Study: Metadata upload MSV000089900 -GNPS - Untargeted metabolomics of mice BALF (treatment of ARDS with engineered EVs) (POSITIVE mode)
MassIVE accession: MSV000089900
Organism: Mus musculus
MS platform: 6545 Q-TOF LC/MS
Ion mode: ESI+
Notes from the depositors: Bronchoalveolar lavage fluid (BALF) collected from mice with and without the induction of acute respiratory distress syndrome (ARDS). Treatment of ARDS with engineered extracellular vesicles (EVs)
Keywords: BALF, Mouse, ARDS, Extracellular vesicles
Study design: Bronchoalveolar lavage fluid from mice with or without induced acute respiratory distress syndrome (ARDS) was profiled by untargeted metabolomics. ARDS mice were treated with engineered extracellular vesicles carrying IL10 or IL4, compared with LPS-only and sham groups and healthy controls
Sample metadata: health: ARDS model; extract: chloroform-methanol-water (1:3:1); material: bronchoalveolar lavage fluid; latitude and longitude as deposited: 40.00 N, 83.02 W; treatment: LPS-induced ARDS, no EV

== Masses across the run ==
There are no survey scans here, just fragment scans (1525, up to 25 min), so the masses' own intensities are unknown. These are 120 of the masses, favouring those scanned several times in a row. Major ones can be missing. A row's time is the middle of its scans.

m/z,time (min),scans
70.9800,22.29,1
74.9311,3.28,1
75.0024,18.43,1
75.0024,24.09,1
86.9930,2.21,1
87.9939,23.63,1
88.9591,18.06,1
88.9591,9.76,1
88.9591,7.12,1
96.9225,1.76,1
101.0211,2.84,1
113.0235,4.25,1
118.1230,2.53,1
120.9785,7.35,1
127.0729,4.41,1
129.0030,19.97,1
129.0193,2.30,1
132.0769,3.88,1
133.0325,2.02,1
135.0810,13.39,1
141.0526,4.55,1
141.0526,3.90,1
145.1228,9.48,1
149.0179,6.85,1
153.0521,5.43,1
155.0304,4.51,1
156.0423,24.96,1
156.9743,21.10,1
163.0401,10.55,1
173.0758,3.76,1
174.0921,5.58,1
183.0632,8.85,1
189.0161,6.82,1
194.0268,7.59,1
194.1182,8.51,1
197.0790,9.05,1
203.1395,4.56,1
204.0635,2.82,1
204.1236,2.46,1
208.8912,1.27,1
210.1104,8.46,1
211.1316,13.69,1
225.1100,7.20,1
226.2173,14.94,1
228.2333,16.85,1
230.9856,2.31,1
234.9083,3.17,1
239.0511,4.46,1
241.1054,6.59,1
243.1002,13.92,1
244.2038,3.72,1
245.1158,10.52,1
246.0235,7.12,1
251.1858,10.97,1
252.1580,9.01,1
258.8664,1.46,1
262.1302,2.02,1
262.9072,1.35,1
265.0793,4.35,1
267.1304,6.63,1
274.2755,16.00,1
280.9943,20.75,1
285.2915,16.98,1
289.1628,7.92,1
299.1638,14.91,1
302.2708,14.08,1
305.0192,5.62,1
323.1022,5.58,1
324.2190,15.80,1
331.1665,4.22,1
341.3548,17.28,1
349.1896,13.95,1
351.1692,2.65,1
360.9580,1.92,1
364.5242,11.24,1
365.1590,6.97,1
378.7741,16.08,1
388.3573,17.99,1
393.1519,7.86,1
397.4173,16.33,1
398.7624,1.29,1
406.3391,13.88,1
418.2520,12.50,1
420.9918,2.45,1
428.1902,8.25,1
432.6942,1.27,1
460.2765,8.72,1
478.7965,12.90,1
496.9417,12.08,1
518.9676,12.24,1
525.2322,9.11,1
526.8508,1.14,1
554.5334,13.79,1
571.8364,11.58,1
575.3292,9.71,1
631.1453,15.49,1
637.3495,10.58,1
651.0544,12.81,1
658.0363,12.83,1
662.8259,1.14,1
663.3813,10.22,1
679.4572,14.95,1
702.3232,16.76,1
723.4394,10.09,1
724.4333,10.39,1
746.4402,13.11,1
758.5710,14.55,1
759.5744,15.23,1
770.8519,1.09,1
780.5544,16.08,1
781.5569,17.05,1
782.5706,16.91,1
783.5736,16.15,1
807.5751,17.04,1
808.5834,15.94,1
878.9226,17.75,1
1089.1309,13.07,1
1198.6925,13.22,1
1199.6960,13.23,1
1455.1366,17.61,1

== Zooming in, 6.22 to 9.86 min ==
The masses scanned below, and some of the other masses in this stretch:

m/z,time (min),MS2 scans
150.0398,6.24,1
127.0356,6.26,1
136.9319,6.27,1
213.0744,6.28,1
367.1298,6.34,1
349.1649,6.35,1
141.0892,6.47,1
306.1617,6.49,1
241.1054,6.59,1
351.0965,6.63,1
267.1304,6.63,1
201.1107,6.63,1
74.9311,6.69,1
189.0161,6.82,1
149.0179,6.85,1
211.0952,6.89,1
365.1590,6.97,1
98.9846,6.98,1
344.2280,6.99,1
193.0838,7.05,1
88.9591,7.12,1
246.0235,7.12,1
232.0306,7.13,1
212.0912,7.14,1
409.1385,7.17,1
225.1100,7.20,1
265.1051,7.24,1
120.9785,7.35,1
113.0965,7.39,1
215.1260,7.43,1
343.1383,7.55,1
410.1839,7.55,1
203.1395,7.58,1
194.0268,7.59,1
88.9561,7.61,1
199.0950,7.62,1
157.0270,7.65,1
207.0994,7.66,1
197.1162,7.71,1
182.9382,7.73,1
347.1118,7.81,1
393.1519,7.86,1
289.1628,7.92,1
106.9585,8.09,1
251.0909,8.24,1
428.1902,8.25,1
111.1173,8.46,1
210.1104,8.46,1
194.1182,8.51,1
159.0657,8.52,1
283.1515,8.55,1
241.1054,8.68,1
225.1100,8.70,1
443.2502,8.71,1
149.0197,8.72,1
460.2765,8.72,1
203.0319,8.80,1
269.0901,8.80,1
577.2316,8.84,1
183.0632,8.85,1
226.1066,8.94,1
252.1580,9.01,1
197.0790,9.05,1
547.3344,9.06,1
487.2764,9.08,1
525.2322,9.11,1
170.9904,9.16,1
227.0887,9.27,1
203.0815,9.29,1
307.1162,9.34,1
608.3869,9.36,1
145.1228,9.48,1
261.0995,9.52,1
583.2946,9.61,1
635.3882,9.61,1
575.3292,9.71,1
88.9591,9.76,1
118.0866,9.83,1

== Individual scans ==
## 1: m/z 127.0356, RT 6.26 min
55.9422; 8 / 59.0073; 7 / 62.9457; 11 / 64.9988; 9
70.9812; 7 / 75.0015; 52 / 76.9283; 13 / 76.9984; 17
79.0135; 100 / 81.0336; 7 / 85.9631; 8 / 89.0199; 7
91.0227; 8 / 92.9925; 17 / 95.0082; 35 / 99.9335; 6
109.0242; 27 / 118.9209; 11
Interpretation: Reads as magnesium adduct ion (MgC3H7N2O2+). (p = 0.71)

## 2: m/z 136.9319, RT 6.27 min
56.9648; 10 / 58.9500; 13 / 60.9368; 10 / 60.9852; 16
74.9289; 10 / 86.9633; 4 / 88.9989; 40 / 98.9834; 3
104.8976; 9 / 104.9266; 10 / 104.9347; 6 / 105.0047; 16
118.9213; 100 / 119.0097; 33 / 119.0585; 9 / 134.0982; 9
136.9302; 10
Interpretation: Likely inorganic or metal-containing ion. (p = 0.80)

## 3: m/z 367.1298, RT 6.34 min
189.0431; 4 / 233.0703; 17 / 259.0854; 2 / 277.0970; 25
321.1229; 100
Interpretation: Ion C20H19N2O5+; neutral C20H18N2O5, RDBE 13; structure open.
Fragment ions:
321.1229 C19H17N2O3+
277.0970 C17H13N2O2+
233.0703 C15H9N2O+

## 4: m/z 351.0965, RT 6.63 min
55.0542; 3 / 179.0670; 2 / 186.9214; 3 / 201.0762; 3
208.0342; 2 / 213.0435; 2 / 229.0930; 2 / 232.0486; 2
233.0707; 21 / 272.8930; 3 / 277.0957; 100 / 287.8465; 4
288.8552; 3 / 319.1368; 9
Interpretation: Mass differences fit C2H2O3 to 277.0957. Candidate ion formulas, none certain: C17H16N2NaO5+, score 0.17. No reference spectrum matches.

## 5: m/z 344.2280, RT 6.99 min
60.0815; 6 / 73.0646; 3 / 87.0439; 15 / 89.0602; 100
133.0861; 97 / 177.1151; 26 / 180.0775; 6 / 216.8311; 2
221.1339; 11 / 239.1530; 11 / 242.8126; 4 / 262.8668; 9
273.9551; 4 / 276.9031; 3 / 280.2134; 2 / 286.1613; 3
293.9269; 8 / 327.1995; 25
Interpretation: Ion formula C14H34NO8+; adduct and structure open. (p = 1.00). Class: Organooxygen compounds.
Fragment ions:
177.1151 C11H15NO+•
133.0861 C6H13O3+
89.0602 C4H9O2+
87.0439 C4H7O2+

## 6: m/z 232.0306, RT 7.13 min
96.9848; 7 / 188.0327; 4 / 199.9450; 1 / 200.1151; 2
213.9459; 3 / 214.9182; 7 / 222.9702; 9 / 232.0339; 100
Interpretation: Likely inorganic or metal-containing ion. (p = 0.65)

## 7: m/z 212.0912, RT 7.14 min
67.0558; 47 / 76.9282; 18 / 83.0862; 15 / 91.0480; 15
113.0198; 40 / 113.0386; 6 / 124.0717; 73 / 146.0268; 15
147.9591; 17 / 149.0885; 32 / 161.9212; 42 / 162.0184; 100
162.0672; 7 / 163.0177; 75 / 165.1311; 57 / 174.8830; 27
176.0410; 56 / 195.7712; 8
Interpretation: No formula scored well. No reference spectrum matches.

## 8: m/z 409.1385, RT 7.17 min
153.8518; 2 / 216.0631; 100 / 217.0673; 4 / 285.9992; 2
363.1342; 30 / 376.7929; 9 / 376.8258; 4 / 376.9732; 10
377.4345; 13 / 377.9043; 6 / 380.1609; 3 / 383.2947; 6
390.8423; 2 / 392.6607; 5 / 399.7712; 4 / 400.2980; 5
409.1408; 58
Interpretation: Likely formula C10H11NO3 ([2M+Na]+, ion C20H22N2NaO6+). Another ion of the same compound would help confirm this. (p = 0.71).
Fragment ions:
409.1408 C20H22N2NaO6+ precursor
216.0631 C10H11NNaO3+

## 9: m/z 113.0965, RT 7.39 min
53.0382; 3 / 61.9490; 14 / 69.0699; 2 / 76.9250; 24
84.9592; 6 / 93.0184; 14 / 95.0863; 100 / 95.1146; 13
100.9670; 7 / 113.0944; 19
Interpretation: Likely formula C7H12O ([M+H]+, ion C7H13O+). (p = 0.95).
Fragment ions:
95.0863 C7H11+
Ranked candidates for C7H12O [M+H]+:
2-methylcyclohexanone, CC1CCCCC1=O: 0.46
5-Methyl-5-hexen-2-one, C=C(C)CCC(C)=O: 0.07
1-methyl-2-methylidenecyclopentan-1-ol, C=C1CCCC1(C)O: 0.03
something else: 0.44

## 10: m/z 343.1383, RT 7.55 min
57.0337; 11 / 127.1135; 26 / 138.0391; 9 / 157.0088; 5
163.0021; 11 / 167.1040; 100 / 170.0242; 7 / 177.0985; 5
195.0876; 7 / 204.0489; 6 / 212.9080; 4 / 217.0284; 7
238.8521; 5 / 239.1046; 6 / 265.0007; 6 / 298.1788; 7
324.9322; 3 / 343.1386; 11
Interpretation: Mass differences fit C6H8O6 to 167.1040. No formula scored well. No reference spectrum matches.

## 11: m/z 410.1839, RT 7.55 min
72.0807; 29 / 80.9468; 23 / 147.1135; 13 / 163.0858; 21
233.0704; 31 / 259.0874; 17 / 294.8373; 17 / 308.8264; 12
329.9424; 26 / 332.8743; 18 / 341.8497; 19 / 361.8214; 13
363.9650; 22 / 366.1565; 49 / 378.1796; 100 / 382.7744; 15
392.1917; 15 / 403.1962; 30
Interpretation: No formula scored well. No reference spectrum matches.

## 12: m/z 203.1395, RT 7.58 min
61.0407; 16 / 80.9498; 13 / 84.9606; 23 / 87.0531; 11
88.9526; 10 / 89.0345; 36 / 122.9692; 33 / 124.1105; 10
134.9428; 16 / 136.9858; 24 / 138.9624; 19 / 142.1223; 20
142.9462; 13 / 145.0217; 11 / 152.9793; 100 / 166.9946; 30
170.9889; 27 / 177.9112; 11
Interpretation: Best ion formula, uncertain: C9H19N2O3+. This spectrum alone may not be enough to confirm it. Some main peaks are unassigned, so the spectrum may be mixed.

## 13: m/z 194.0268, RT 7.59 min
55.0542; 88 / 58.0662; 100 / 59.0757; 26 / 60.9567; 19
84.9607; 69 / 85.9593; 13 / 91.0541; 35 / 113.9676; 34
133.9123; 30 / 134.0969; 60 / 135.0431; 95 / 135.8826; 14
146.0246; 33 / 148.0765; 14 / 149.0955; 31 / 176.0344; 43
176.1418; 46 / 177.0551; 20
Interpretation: No formula scored well. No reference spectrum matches.

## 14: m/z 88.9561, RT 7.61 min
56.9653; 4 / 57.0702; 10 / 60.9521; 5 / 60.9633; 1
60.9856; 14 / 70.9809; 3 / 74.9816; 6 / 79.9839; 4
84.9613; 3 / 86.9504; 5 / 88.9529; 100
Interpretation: Likely inorganic or metal-containing ion. (p = 0.80)

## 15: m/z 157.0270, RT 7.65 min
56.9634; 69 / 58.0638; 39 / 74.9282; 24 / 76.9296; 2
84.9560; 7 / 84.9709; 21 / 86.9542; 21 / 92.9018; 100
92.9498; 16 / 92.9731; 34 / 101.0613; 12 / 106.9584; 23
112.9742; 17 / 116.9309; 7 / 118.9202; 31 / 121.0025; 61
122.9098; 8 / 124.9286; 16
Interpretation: Likely inorganic or metal-containing ion. (p = 0.65)

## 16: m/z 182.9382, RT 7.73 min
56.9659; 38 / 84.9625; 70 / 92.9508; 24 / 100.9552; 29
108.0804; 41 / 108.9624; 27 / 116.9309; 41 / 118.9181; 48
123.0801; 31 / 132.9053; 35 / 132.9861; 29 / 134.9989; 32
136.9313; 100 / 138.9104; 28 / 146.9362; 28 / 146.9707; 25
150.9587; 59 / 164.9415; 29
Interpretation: Best ion formula, uncertain: C5H2ClNaO2P+. Some main peaks are unassigned, so the spectrum may be mixed.

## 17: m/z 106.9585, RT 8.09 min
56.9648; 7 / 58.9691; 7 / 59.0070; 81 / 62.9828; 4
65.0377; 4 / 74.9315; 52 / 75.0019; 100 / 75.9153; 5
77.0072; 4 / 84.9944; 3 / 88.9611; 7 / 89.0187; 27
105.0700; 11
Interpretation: Mass differences fit CH4O to 74.9315. No formula scored well. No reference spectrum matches.

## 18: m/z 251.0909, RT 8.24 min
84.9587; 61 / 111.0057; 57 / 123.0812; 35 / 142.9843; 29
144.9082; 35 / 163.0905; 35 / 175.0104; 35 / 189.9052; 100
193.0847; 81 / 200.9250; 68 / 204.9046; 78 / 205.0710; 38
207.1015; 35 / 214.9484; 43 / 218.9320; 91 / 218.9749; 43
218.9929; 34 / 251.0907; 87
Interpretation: Mass differences fit CO2 to 207.1015. No formula scored well. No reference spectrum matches.

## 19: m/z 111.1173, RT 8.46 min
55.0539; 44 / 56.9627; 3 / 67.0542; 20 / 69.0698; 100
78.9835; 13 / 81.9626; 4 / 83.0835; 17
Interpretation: Ion formula C8H15+; adduct and structure open. (p = 1.00).
Fragment ions:
69.0698 C5H9+
67.0542 C5H7+
55.0539 C4H7+

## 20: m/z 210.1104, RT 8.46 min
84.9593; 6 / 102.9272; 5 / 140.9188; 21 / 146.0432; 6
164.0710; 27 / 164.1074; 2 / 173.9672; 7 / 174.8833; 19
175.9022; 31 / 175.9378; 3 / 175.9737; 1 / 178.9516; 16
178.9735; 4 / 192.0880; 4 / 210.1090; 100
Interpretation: Best ion formula, uncertain: C9H17NNaO3+. Another ion of the same compound would help confirm this. Some main peaks are unassigned, so the spectrum may be mixed.

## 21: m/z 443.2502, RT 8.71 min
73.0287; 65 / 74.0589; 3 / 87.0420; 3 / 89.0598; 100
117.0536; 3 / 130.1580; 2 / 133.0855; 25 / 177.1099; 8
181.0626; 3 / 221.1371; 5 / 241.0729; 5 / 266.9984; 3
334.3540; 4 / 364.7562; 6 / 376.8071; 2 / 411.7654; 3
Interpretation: Ion formula C19H39O11+; adduct and structure open. Another ion of the same compound would help confirm this. (p = 0.95).
Fragment ions:
133.0855 C6H13O3+
89.0598 C4H9O2+
73.0287 C3H5O2+

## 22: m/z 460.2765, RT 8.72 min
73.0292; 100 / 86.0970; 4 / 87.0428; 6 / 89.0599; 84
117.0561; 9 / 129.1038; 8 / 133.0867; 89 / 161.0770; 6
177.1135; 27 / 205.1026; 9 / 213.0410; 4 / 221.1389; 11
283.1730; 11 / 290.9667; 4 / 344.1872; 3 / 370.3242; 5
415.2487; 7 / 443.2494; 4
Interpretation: Likely formula C19H38O11 ([M+NH4]+, ion C19H42NO11+). (p = 0.94). Class: Carboxylic acids and derivatives.
Fragment ions:
443.2494 C19H39O11+
221.1389 C10H21O5+
133.0867 C6H13O3+
89.0599 C4H9O2+
73.0292 C3H5O2+
Ranked candidates for C19H38O11 [M+NH4]+:
O=COCCOCCOCCOCCOCCOCCOCCOCCOCCO (in silico): 0.21
something else: 0.79

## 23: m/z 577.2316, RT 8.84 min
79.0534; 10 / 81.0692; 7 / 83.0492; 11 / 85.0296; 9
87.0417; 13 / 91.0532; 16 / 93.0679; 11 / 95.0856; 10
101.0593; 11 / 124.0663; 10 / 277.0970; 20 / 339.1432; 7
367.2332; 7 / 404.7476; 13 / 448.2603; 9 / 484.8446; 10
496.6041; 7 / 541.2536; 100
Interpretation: Mass differences fit HCl to 541.2536. No formula scored well. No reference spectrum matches.

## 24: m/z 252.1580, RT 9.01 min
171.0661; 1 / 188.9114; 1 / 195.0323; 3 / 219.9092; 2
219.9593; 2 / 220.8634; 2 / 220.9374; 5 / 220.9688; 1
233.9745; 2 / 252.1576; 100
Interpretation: Best ion formula, uncertain: C12H23NNaO3+.

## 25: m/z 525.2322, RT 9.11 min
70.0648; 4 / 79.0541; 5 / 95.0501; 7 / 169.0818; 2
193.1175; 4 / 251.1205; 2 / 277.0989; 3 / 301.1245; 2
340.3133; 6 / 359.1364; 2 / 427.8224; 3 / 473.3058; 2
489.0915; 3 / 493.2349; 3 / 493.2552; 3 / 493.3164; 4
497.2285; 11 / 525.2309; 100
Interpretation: No formula scored well. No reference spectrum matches.

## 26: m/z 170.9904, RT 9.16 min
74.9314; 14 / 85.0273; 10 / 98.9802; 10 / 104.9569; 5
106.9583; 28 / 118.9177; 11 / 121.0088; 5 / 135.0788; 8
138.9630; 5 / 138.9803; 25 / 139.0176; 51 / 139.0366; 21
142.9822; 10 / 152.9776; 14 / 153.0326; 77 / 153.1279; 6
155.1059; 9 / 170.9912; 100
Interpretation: Likely inorganic or metal-containing ion. This scan alone may not settle the call. (p = 0.78)

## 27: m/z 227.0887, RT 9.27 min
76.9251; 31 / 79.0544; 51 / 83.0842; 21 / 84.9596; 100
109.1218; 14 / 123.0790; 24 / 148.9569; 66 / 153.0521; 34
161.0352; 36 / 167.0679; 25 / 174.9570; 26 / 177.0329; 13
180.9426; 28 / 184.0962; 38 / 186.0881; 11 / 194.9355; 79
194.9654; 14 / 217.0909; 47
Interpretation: Mass differences fit C2H4O2 to 167.0679. No formula scored well. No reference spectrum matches.

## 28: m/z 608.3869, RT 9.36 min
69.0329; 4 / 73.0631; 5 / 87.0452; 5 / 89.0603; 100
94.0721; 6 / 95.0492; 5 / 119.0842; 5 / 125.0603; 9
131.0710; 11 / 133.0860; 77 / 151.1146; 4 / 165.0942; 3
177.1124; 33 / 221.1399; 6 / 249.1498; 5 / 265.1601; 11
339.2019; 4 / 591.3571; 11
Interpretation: [M+NH4]+ of C26H54O14: HO-PEG13-OH, OCCOCCOCCOCCOCCOCCOCCOCCOCCOCCOCCOCCOCCO. (p = 0.92). Class: Organooxygen compounds.
Fragment ions:
591.3571 C26H55O14+
265.1601 C19H21O+
249.1498 C15H21O3+
177.1124 C8H17O4+ (piece *CCOCCOCCOCCO)
133.0860 C6H13O3+ (piece *CCOCCOCCO)
131.0710 C6H11O3+
125.0603 C7H9O2+
95.0492 C6H7O+
89.0603 C4H9O2+ (piece *CCOCCO)
69.0329 C4H5O+
Ranked candidates for C26H54O14 [M+NH4]+:
HO-PEG13-OH, OCCOCCOCCOCCOCCOCCOCCOCCOCCOCCOCCOCCOCCO: 0.92
something else: 0.08

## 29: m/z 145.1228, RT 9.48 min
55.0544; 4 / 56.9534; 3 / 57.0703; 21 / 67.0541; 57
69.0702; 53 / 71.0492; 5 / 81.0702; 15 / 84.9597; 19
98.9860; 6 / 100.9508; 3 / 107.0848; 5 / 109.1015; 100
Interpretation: Likely formula C8H16O2 ([M+H]+, ion C8H17O2+). (p = 0.93).
Fragment ions:
109.1015 C8H13+
81.0702 C6H9+
71.0492 C4H7O+
69.0702 C5H9+
67.0541 C5H7+
57.0703 C4H9+

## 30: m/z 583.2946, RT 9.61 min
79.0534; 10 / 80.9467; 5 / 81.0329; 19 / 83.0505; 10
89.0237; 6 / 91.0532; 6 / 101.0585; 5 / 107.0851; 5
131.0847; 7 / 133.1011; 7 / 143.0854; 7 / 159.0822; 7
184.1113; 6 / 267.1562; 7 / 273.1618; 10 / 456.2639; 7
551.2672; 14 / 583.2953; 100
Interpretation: Mass differences fit CH4O to 551.2672. No formula scored well. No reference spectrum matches.

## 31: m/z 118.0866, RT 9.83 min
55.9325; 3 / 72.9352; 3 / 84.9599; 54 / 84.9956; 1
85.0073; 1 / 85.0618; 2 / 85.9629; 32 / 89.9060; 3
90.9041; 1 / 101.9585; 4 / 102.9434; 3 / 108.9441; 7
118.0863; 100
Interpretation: Likely inorganic or metal-containing ion. (p = 0.80)

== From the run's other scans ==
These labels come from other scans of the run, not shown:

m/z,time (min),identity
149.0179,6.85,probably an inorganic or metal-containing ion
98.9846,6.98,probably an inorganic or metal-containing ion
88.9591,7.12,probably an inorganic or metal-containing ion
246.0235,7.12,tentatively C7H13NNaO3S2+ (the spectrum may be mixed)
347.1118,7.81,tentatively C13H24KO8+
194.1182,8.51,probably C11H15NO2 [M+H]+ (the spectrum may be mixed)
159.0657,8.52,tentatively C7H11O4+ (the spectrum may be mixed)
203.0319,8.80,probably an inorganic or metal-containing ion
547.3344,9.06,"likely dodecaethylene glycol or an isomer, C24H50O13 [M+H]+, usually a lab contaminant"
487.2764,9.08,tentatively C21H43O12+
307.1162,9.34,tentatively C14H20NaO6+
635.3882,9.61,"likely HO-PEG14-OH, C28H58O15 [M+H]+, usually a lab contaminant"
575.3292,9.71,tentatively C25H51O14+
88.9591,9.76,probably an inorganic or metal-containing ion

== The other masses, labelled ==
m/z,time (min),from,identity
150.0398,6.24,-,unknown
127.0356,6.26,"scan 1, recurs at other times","probably a magnesium adduct ion (perhaps background, or a peak's tail)"
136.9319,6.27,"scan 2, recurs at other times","probably an inorganic or metal-containing ion (perhaps background, or a peak's tail)"
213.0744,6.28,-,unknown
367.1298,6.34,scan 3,C20H19N2O5+
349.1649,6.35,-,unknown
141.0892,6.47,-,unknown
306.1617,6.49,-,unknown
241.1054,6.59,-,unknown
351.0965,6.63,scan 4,unknown
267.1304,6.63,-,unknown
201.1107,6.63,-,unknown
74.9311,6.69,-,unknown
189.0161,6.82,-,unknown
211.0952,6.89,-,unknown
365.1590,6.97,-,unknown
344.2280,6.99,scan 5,C14H34NO8+
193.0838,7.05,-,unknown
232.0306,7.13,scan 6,probably an inorganic or metal-containing ion
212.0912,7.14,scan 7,unknown
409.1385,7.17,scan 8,probably C10H11NO3 [2M+Na]+
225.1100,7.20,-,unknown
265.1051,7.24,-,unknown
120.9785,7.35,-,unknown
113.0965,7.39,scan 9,probably C7H12O [M+H]+
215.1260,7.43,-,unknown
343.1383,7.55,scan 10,unknown
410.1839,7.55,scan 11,unknown
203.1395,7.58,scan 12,tentatively C9H19N2O3+ (the spectrum may be mixed)
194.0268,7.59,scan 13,unknown
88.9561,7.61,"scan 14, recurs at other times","probably an inorganic or metal-containing ion (perhaps background, or a peak's tail)"
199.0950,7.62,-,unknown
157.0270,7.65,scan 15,probably an inorganic or metal-containing ion
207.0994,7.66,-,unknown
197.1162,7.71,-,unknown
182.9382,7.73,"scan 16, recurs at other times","tentatively C5H2ClNaO2P+ (the spectrum may be mixed) (perhaps background, or a peak's tail)"
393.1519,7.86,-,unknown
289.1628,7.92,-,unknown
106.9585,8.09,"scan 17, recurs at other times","unknown (perhaps background, or a peak's tail)"
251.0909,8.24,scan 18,unknown
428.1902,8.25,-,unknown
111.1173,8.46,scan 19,C8H15+
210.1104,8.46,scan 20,tentatively C9H17NNaO3+ (the spectrum may be mixed)
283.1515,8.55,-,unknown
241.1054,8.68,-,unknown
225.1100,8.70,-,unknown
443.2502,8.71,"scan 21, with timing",probably [M+H]+ of the molecule that gives 460.2765 (C19H38O11)
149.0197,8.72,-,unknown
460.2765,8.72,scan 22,probably C19H38O11 [M+NH4]+
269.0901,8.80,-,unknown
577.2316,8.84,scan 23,unknown
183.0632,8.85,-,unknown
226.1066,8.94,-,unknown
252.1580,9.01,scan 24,tentatively C12H23NNaO3+
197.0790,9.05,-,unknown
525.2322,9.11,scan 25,unknown
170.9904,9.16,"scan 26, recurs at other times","probably an inorganic or metal-containing ion (perhaps background, or a peak's tail)"
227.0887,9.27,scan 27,unknown
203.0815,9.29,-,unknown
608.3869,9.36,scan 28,"HO-PEG13-OH, C26H54O14 [M+NH4]+, usually a lab contaminant"
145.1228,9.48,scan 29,probably C8H16O2 [M+H]+
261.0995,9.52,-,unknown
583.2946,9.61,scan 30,unknown
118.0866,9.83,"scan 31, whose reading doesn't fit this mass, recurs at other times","unknown (perhaps background, or a peak's tail)"

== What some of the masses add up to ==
- At 8.72 min, 2 masses probably come from one molecule, C19H38O11: 460.2765 [M+NH4]+ and 443.2502 [M+H]+.